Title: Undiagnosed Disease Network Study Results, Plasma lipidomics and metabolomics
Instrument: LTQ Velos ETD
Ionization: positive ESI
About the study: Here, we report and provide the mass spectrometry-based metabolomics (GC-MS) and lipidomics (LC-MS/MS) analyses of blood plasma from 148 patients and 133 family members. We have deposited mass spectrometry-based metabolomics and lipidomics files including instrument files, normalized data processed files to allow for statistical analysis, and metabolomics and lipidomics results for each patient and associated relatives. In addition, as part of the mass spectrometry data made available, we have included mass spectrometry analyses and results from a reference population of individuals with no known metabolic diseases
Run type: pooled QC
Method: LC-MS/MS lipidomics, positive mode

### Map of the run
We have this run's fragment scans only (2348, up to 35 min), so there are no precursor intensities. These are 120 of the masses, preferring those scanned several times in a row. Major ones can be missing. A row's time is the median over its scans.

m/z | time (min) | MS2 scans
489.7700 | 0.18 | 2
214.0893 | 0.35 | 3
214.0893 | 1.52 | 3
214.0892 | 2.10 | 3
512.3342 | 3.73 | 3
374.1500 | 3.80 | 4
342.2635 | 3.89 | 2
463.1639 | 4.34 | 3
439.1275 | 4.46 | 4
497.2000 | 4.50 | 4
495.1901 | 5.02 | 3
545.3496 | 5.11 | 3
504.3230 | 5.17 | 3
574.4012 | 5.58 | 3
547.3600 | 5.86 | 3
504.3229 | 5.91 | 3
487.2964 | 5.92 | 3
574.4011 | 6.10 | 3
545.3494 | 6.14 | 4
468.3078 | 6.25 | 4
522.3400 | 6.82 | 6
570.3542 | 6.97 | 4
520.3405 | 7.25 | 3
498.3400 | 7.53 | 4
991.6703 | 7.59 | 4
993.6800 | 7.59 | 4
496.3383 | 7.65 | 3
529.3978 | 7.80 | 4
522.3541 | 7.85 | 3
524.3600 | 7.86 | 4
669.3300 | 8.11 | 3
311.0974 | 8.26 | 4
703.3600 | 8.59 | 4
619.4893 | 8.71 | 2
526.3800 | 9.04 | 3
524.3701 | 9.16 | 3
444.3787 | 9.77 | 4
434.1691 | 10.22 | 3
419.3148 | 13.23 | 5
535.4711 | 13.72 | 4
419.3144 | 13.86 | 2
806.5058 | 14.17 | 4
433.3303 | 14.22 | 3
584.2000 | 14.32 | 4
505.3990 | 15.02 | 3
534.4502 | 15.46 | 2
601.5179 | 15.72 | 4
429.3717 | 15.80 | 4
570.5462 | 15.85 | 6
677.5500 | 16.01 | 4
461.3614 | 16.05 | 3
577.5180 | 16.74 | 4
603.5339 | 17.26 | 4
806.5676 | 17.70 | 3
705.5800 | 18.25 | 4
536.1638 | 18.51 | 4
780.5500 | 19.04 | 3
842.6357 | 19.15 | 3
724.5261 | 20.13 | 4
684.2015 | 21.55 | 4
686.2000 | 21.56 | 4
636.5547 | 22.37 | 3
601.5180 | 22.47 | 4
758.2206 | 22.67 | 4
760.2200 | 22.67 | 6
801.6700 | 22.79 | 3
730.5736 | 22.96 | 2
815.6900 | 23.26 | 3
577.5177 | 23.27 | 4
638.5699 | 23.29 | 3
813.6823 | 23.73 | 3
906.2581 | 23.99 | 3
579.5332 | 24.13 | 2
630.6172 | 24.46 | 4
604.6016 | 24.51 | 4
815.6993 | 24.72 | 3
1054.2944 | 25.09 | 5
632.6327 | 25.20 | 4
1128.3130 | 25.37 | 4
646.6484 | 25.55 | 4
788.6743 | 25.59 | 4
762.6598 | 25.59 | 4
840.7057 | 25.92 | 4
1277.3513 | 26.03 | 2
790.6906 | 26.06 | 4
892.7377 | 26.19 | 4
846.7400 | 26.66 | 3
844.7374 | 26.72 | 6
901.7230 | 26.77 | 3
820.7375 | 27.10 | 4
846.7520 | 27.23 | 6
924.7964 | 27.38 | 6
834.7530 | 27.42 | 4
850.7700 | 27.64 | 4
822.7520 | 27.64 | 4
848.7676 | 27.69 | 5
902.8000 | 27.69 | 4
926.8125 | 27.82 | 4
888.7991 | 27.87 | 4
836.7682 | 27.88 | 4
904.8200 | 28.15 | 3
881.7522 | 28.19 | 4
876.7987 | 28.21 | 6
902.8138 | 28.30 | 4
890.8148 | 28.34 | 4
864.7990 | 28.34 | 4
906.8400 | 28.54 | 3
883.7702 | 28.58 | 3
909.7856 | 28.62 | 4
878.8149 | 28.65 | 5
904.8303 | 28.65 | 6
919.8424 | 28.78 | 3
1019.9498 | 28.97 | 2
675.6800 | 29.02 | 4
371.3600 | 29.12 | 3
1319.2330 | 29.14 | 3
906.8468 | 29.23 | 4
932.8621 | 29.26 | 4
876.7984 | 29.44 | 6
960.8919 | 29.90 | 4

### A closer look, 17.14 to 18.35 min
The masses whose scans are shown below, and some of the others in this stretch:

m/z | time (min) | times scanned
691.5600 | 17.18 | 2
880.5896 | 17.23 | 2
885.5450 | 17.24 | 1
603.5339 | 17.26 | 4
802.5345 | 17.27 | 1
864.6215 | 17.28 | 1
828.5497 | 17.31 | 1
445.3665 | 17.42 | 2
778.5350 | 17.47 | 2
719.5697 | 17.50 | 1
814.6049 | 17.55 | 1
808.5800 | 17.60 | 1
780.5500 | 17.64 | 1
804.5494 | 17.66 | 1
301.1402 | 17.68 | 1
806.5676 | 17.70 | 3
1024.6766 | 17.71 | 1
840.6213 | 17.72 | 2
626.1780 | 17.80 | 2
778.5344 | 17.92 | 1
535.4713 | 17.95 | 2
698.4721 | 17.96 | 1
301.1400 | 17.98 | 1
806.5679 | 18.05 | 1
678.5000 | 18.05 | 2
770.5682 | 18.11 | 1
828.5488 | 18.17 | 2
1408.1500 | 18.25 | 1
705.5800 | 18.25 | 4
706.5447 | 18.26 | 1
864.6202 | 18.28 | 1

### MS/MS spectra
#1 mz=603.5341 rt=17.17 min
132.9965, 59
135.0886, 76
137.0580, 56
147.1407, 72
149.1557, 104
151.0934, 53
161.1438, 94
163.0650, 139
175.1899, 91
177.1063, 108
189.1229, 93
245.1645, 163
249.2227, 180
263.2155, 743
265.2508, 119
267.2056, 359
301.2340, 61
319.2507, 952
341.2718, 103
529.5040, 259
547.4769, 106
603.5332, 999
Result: Best ion formula, uncertain: C39H71O4+. This scan alone may not settle the call. Much of the strong signal is not assigned to this ion.

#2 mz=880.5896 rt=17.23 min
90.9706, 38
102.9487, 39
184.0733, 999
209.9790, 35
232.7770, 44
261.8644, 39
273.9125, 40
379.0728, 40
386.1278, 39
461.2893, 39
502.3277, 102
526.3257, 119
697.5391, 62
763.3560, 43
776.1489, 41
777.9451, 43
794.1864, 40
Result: Best ion formula, uncertain: C45H87NO13P+. This scan alone may not settle the call. Confidence 0.74.
Fragment ions: 502.3277 C26H49NO6P+ | 184.0733 C5H15NO4P+

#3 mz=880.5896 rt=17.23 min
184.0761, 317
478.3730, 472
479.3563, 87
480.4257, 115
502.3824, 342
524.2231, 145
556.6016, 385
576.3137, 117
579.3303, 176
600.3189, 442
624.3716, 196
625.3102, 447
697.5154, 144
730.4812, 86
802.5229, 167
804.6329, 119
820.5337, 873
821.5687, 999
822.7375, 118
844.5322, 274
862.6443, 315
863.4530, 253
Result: Best ion formula, uncertain: C45H87NO13P+. This scan alone may not settle the call.

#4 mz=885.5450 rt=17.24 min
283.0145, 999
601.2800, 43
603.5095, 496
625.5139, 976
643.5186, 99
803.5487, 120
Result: C45H83NaO13P+; most likely C45H83O13P as [M+Na]+. No structure assigned. Confidence 0.80. Class: Glycerophospholipids.

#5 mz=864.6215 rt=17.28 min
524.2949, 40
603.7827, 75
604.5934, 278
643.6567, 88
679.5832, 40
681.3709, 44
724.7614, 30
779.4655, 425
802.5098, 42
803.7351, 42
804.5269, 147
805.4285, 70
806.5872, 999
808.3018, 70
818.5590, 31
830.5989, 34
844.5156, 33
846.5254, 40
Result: Best ion formula, uncertain: C46H90NO11S+.

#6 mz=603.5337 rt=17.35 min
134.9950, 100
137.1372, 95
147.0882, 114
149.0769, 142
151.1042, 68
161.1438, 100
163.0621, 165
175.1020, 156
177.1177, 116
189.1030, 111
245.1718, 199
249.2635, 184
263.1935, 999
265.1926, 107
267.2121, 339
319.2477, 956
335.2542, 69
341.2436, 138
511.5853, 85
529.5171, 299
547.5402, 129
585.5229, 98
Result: Best ion formula, uncertain: C39H71O4+. This scan alone may not settle the call. Much of the strong signal is not assigned to this ion.

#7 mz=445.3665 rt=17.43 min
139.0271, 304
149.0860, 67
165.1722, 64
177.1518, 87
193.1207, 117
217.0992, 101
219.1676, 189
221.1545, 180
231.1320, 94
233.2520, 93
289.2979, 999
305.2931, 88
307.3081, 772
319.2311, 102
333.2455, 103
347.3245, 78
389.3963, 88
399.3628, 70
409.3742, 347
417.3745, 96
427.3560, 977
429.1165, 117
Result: C29H49O3+; most likely C29H48O3 as [M+H]+. No structure assigned. Much of the strong signal is not assigned to this ion.

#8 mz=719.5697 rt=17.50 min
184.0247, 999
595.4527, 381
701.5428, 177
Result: Best ion formula, uncertain: C39H80N2O7P+. This scan alone may not settle the call.

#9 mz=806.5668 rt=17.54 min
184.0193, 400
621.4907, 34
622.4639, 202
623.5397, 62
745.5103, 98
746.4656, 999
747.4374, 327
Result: Best ion formula, uncertain: C46H81NO8P+. This scan alone may not settle the call. Much of the strong signal is not assigned to this ion.

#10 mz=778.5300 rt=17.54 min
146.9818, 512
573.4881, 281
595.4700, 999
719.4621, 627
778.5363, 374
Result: Best ion formula, uncertain: C42H78NNaO8P+. Confidence 0.51. Class: Glycerophospholipids.
Fragment ions: 778.5363 C42H78NNaO8P+ (precursor) | 719.4621 C39H69NaO8P+ (C3H9N lost) | 573.4881 C37H65O4+ | 146.9818 C2H5NaO4P+

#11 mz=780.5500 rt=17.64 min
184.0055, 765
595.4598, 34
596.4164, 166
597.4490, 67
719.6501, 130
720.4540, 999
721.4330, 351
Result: The ion is C44H79NO8P+. This scan alone may not settle the call. Much of the strong signal is not assigned to this ion.

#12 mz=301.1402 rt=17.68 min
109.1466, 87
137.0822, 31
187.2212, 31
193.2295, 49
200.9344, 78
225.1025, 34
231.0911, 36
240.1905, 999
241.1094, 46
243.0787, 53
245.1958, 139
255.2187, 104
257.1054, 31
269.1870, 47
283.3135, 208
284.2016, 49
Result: The ion is C16H22NaO4+. This ion alone may not settle the call.

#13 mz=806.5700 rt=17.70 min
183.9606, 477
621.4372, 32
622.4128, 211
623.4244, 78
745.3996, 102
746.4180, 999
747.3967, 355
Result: Best ion formula, uncertain: C46H81NO8P+. Much of the strong signal is not assigned to this ion.

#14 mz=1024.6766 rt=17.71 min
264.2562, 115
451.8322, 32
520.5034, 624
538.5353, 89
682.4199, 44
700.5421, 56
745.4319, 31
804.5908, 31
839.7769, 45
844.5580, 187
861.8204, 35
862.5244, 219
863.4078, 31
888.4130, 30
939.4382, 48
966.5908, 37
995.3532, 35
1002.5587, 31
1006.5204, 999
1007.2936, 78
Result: Best ion formula, uncertain: C52H98NO18+. Much of the strong signal is not assigned to this ion.

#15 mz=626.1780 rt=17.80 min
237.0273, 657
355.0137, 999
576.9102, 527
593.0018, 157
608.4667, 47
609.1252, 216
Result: Likely siloxane background ion. This scan alone may not settle the call. Confidence 0.93.

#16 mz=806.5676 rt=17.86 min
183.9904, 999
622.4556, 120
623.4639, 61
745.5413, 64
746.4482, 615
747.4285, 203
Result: Best ion formula, uncertain: C46H81NO8P+.

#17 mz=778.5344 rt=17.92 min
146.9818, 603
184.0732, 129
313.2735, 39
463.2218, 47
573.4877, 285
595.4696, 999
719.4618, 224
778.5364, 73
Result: Best ion formula, uncertain: C42H78NNaO8P+. Confidence 0.51. Class: Glycerophospholipids.
Fragment ions: 778.5364 C42H78NNaO8P+ (precursor) | 719.4618 C39H69NaO8P+ (C3H9N lost) | 573.4877 C37H65O4+ | 463.2218 C23H37NaO6P+ | 146.9818 C2H5NaO4P+

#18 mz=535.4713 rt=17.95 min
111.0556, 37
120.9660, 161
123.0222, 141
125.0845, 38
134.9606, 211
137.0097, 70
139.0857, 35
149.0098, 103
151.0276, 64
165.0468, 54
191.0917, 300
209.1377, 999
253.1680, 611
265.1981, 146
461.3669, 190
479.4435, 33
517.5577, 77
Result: The ion is C34H63O4+. This scan alone may not settle the call. Much of the strong signal is not assigned to this ion.

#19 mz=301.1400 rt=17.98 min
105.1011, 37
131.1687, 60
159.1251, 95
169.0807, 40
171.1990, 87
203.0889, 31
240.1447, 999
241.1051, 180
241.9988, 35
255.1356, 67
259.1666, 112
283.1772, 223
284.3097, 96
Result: Best ion formula, uncertain: C16H22NaO4+. This scan alone may not settle the call.

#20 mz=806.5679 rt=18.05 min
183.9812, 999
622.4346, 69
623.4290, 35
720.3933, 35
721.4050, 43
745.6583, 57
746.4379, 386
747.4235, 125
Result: The ion is C46H81NO8P+. This scan alone may not settle the call.

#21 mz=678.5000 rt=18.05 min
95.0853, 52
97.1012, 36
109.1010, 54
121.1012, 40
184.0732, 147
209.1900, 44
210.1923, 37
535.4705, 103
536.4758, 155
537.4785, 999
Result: Best ion formula, uncertain: C44H69ClNO2+. This scan alone may not settle the call.

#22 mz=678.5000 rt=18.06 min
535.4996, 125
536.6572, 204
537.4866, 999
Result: Best ion formula, uncertain: C44H69ClNO2+. This scan alone may not settle the call.

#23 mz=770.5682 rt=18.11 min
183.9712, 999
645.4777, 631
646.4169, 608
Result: Best ion formula, uncertain: C43H81NO8P+. Much of the strong signal is not assigned to this ion.

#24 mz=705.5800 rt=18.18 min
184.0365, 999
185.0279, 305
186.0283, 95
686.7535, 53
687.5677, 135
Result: Best ion formula, uncertain: C40H82O7P+. This scan alone may not settle the call.

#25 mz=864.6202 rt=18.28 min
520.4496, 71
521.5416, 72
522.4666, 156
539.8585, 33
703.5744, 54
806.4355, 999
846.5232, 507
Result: Best ion formula, uncertain: C46H88NO13+. What was isolated is the M+2 isotope of that ion.

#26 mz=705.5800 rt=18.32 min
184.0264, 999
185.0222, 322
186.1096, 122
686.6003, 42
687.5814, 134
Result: Best ion formula, uncertain: C40H82O7P+. This scan alone may not settle the call. Much of the strong signal is not assigned to this ion.

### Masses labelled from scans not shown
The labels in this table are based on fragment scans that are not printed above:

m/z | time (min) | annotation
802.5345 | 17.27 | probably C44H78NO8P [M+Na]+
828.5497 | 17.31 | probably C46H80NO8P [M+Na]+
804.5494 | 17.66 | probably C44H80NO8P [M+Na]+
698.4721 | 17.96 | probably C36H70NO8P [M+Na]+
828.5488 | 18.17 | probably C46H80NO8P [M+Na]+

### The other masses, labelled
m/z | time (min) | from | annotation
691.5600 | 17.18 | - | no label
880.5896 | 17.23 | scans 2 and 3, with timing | probably [M+NH4]+ of the molecule that gives 885.5450 (C45H83O13P)
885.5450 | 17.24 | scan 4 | probably C45H83O13P [M+Na]+
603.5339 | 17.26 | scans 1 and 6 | tentatively C39H71O4+ (the spectrum may be mixed)
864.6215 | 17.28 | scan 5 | tentatively C46H90NO11S+
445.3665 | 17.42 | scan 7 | probably C29H48O3 [M+H]+ (the spectrum may be mixed)
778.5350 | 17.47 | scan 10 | tentatively C42H78NNaO8P+
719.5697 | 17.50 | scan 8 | tentatively C39H80N2O7P+
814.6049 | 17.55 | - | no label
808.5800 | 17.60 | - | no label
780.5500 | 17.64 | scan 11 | probably C44H79NO8P+ (the spectrum may be mixed)
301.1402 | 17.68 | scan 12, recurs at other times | probably C16H22NaO4+ (perhaps background, or a peak's tail)
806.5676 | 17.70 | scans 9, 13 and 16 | tentatively C46H81NO8P+ (the spectrum may be mixed)
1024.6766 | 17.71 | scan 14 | tentatively C52H98NO18+ (the spectrum may be mixed)
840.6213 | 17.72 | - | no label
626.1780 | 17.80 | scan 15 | probably a siloxane background ion
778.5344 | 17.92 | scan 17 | tentatively C42H78NNaO8P+
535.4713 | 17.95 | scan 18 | probably C34H63O4+ (the spectrum may be mixed)
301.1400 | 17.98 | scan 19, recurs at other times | tentatively C16H22NaO4+ (perhaps background, or a peak's tail)
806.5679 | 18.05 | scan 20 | probably C46H81NO8P+
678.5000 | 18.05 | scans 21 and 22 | tentatively C44H69ClNO2+
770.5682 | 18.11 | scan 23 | tentatively C43H81NO8P+ (the spectrum may be mixed)
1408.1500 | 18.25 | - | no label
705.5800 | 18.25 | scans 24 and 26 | tentatively C40H82O7P+
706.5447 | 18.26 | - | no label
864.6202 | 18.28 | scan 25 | perhaps an isotope peak of C46H88NO13+

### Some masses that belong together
- At 17.24 min, 2 masses probably come from one molecule, C45H83O13P: 885.5450 [M+Na]+ and 880.5896 [M+NH4]+.